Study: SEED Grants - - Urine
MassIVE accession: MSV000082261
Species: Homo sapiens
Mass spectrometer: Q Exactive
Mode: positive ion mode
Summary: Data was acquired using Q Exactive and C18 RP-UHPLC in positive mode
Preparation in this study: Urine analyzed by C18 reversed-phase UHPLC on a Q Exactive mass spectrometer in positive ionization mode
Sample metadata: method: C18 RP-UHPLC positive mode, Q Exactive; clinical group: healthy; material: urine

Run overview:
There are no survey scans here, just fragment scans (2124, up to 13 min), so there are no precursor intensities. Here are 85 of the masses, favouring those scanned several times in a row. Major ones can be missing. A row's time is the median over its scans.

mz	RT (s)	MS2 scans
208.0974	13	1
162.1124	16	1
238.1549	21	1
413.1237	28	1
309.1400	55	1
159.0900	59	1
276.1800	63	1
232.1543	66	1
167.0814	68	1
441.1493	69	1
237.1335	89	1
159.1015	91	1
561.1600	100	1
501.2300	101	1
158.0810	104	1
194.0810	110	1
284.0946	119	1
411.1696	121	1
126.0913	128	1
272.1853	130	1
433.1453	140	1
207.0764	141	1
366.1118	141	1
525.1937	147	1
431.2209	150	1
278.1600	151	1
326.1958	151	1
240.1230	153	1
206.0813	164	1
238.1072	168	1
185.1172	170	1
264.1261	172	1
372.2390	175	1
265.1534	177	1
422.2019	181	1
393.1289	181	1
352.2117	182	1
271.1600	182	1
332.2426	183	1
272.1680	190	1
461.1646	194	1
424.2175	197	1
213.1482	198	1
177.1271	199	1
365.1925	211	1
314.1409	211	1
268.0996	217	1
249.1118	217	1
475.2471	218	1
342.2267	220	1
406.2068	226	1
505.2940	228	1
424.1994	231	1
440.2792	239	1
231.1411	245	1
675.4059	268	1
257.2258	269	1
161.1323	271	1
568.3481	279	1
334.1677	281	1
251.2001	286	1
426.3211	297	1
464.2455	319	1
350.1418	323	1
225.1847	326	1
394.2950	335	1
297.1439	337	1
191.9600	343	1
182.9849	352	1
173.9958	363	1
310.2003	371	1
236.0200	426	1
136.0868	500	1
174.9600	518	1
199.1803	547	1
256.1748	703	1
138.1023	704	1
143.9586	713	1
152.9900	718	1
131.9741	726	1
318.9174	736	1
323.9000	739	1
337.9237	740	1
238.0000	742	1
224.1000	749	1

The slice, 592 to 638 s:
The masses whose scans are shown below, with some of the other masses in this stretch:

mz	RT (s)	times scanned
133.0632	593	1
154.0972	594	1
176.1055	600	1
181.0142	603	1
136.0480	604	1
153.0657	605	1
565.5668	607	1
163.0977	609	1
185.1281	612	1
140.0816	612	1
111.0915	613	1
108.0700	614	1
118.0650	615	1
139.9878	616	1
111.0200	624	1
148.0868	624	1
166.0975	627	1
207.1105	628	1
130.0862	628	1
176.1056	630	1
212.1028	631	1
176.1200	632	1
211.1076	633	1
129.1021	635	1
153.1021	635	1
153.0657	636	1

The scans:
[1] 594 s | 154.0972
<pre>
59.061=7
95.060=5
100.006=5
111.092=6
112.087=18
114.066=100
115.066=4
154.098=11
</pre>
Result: Likely formula C7H11N3O ([M+H]+, ion C7H12N3O+). Confidence 0.94.
Peaks:
  59.061 C2H7N2+ (C5H5NO lost)
  95.060 C5H7N2+ (C2H5NO lost)
  111.092 C6H11N2+ (HNCO lost)
  112.087 C5H10N3+ (C2H2O lost)
  114.066 C4H8N3O+ (C3H4 lost)
  154.098 precursor

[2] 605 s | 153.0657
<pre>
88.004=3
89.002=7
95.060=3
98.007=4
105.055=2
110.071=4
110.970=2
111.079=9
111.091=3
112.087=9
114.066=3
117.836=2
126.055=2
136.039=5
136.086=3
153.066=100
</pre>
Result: Likely formula C7H8N2O2 ([M+H]+, ion C7H9N2O2+).

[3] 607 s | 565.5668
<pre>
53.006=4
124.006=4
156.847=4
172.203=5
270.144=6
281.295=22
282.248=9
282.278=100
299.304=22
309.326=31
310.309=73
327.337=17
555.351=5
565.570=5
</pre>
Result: [M+H]+ of C36H72N2O2; probably N-[2-(hexadecanoylamino)ethyl]octadecanamide, CCCCCCCCCCCCCCCCCC(=O)NCCNC(=O)CCCCCCCCCCCCCCC or a near isomer. Confidence 0.73.
Peaks:
  281.295 C18H37N2+
  282.278 C18H36NO+
  309.326 C20H41N2+
  310.309 C20H40NO+
  327.337 C20H43N2O+
  565.570 precursor

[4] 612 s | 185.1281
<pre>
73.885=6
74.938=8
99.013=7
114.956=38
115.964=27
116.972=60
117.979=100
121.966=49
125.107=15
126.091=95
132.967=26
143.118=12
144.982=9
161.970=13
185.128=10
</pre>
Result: Ion formula C9H17N2O2+; adduct and structure open. Much of the strong signal is not assigned to this ion.

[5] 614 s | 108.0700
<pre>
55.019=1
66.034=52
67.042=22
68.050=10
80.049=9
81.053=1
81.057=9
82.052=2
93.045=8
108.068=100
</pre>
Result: Small ions: 93.045 C5H5N2+, 80.049 C5H6N+, 68.050 C4H6N+, 66.034 C4H4N+. No confident formula. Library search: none.

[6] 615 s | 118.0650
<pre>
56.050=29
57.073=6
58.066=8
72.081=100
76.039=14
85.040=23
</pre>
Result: Ion formula C8H8N+; adduct and structure open. A better scan would help confirm this.

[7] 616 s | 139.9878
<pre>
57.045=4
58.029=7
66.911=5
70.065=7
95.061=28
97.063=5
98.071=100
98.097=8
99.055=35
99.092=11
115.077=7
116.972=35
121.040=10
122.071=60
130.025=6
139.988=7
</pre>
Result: No confident formula. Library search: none.

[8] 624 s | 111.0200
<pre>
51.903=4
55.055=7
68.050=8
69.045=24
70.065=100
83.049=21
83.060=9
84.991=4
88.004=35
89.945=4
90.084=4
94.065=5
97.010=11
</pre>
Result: No confident formula. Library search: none.

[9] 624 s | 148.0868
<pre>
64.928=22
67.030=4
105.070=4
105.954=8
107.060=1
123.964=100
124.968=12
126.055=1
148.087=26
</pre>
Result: Best ion formula, uncertain: C8H10N3+. This ion alone may not settle the call. Much of the strong signal is not assigned to this ion.

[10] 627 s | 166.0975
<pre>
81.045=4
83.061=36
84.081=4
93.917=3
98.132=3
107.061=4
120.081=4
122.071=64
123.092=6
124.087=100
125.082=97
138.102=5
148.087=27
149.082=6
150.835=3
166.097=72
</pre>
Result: Likely formula C8H11N3O ([M+H]+, ion C8H12N3O+). Confidence 0.87.
Peaks:
  83.061 C4H7N2+ (C4H5NO lost)
  122.071 C6H8N3+ (C2H4O lost)
  123.092 C7H11N2+ (HNCO lost)
  124.087 C6H10N3+ (C2H2O lost)
  138.102 C7H12N3+ (CO lost)
  148.087 C8H10N3+ (H2O lost)
  166.097 precursor
Possible structures for C8H11N3O [M+H]+ (probability):
  N-[(2-methylpyrimidin-4-yl)methyl]acetamide, CC(=O)NCc1ccnc(C)n1: 0.05
  CC(=O)Cc1cnc(C)nc1N (in silico): 0.05
  Cc1ncc(CCC=O)c(N)n1 (in silico): 0.03
  not listed: 0.87

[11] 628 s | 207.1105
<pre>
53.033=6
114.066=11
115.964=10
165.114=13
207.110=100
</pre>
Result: Best ion formula, uncertain: C9H16N2NaO2+. This ion alone may not settle the call.

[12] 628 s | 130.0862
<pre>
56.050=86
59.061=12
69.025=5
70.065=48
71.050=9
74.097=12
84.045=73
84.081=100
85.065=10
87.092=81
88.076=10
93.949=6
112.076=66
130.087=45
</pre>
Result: Likely formula C6H11NO2 ([M+H]+, ion C6H12NO2+). Confidence 0.87.
Peaks:
  56.050 C3H6N+ (C3H6O2 lost)
  70.065 C4H8N+ (C2H4O2 lost)
  71.050 C4H7O+ (C2H5NO lost)
  74.097 C4H12N+ (C2O2 lost)
  84.045 C4H6NO+ (C2H6O lost)
  84.081 C5H10N+ (CH2O2 lost)
  85.065 C5H9O+ (CH3NO lost)
  88.076 C4H10NO+ (C2H2O lost)
  112.076 C6H10NO+ (H2O lost)
  130.087 precursor

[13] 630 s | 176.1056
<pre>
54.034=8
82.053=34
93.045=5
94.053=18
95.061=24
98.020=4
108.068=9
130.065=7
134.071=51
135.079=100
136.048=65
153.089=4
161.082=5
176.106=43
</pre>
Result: Best ion formula, uncertain: C11H14NO+. The call may need more than this one scan.

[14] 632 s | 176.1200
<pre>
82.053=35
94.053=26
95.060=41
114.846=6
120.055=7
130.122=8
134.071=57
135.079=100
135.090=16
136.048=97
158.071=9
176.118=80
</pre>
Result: Likely formula C10H13N3 ([M+H]+, ion C10H14N3+). Confidence 0.80.
Peaks:
  94.053 C5H6N2+•
  95.060 C5H7N2+ (C5H7N lost)
  120.055 C6H6N3+ (C4H8 lost)
  134.071 C7H8N3+ (C3H6 lost)
  135.079 C7H9N3+•
  176.118 precursor

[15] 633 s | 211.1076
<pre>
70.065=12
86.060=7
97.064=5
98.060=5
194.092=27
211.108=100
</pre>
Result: Likely formula C10H14N2O3 ([M+H]+, ion C10H15N2O3+). Confidence 0.97.
Peaks:
  70.065 C4H8N+ (C6H7NO3 lost)
  86.060 C4H8NO+ (C6H7NO2 lost)
  97.064 C6H9O+ (C4H6N2O2 lost)
  98.060 C5H8NO+ (C5H7NO2 lost)
  211.108 precursor
Possible structures for C10H14N2O3 [M+H]+ (probability):
  Cyclic-Pro-hyp, O=C1C2CC(O)CN2C(=O)C2CCCN12: 0.26
  Pelopurin A, O=C1C2CCCN2C(=O)C2(O)CCCN12: 0.08
  not listed: 0.66

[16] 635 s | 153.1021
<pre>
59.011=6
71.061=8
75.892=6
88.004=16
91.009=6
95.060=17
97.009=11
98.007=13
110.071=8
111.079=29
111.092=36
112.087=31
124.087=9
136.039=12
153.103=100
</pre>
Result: Best ion formula, uncertain: C8H13N2O+.

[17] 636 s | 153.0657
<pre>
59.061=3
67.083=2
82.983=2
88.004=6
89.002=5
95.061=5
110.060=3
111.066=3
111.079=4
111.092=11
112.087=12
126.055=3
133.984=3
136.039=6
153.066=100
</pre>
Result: Best ion formula, uncertain: C7H9N2O2+.

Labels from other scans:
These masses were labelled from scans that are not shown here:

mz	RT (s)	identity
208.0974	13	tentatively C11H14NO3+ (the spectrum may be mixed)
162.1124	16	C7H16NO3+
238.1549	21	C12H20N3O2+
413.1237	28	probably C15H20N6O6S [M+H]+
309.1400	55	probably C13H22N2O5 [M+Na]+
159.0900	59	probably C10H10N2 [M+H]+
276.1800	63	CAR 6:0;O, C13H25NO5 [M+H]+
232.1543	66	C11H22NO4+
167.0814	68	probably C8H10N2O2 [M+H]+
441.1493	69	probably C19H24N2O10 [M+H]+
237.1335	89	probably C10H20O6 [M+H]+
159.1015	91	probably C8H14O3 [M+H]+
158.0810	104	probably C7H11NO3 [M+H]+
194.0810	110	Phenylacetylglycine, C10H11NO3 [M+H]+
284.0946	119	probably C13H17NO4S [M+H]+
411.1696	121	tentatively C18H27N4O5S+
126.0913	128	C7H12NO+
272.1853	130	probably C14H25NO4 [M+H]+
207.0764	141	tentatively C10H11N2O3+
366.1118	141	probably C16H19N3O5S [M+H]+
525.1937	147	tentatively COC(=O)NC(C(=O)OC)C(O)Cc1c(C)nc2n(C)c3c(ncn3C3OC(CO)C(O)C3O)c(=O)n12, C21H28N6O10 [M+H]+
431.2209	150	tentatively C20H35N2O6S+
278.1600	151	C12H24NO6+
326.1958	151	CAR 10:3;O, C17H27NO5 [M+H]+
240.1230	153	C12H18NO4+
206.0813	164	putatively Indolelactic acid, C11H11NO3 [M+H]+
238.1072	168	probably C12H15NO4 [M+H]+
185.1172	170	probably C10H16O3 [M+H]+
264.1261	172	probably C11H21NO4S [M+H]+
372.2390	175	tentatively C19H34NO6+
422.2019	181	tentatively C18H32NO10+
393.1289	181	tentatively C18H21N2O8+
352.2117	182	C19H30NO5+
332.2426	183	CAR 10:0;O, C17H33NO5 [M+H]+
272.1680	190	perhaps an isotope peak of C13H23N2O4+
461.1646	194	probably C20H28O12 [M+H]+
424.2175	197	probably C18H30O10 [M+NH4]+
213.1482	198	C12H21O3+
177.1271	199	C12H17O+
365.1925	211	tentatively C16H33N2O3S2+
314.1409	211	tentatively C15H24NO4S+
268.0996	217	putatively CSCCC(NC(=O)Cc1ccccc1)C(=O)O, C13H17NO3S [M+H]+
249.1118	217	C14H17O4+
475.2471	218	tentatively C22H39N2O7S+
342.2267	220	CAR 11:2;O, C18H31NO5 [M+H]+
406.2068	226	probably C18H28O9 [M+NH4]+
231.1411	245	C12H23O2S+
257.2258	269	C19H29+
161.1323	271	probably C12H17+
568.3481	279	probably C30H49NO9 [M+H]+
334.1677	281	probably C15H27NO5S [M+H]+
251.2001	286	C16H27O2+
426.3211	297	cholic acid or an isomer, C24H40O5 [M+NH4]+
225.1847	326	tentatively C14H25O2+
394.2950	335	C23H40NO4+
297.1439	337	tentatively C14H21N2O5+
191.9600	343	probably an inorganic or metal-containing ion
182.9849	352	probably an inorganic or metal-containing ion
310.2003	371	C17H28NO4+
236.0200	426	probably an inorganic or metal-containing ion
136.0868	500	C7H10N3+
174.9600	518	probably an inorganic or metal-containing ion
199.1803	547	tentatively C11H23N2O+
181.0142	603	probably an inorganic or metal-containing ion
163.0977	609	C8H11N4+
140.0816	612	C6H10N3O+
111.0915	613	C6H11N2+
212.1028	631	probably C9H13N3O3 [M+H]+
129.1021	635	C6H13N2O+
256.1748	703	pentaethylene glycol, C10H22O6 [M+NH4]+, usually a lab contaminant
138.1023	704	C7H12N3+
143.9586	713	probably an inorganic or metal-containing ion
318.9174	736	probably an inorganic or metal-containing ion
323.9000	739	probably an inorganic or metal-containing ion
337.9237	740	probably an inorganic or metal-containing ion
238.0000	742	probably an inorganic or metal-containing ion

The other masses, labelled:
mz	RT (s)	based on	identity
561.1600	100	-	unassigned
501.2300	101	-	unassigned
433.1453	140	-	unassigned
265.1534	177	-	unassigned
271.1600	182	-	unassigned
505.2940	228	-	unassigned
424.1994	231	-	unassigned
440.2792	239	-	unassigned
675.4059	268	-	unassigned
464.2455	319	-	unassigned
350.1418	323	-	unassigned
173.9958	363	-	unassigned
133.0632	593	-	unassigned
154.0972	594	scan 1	probably C7H11N3O [M+H]+
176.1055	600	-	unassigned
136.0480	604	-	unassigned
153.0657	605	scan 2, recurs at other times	probably C7H8N2O2 [M+H]+ (perhaps background, or a peak's tail)
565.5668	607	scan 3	likely N-[2-(hexadecanoylamino)ethyl]octadecanamide or an isomer, C36H72N2O2 [M+H]+, usually a lab contaminant
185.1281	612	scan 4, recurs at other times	probably C9H17N2O2+ (the spectrum may be mixed) (perhaps background, or a peak's tail)
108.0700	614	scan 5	unassigned
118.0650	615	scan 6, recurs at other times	probably C8H8N+ (perhaps background, or a peak's tail)
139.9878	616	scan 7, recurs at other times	unassigned (perhaps background, or a peak's tail)
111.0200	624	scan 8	unassigned
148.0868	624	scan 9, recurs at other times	tentatively C8H10N3+ (the spectrum may be mixed) (perhaps background, or a peak's tail)
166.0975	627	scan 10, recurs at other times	probably C8H11N3O [M+H]+ (perhaps background, or a peak's tail)
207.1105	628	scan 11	tentatively C9H16N2NaO2+
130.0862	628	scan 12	probably C6H11NO2 [M+H]+
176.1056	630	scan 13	tentatively C11H14NO+
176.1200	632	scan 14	probably C10H13N3 [M+H]+
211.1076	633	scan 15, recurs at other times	probably C10H14N2O3 [M+H]+ (perhaps background, or a peak's tail)
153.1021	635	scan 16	tentatively C8H13N2O+
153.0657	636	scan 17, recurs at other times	tentatively C7H9N2O2+ (perhaps background, or a peak's tail)
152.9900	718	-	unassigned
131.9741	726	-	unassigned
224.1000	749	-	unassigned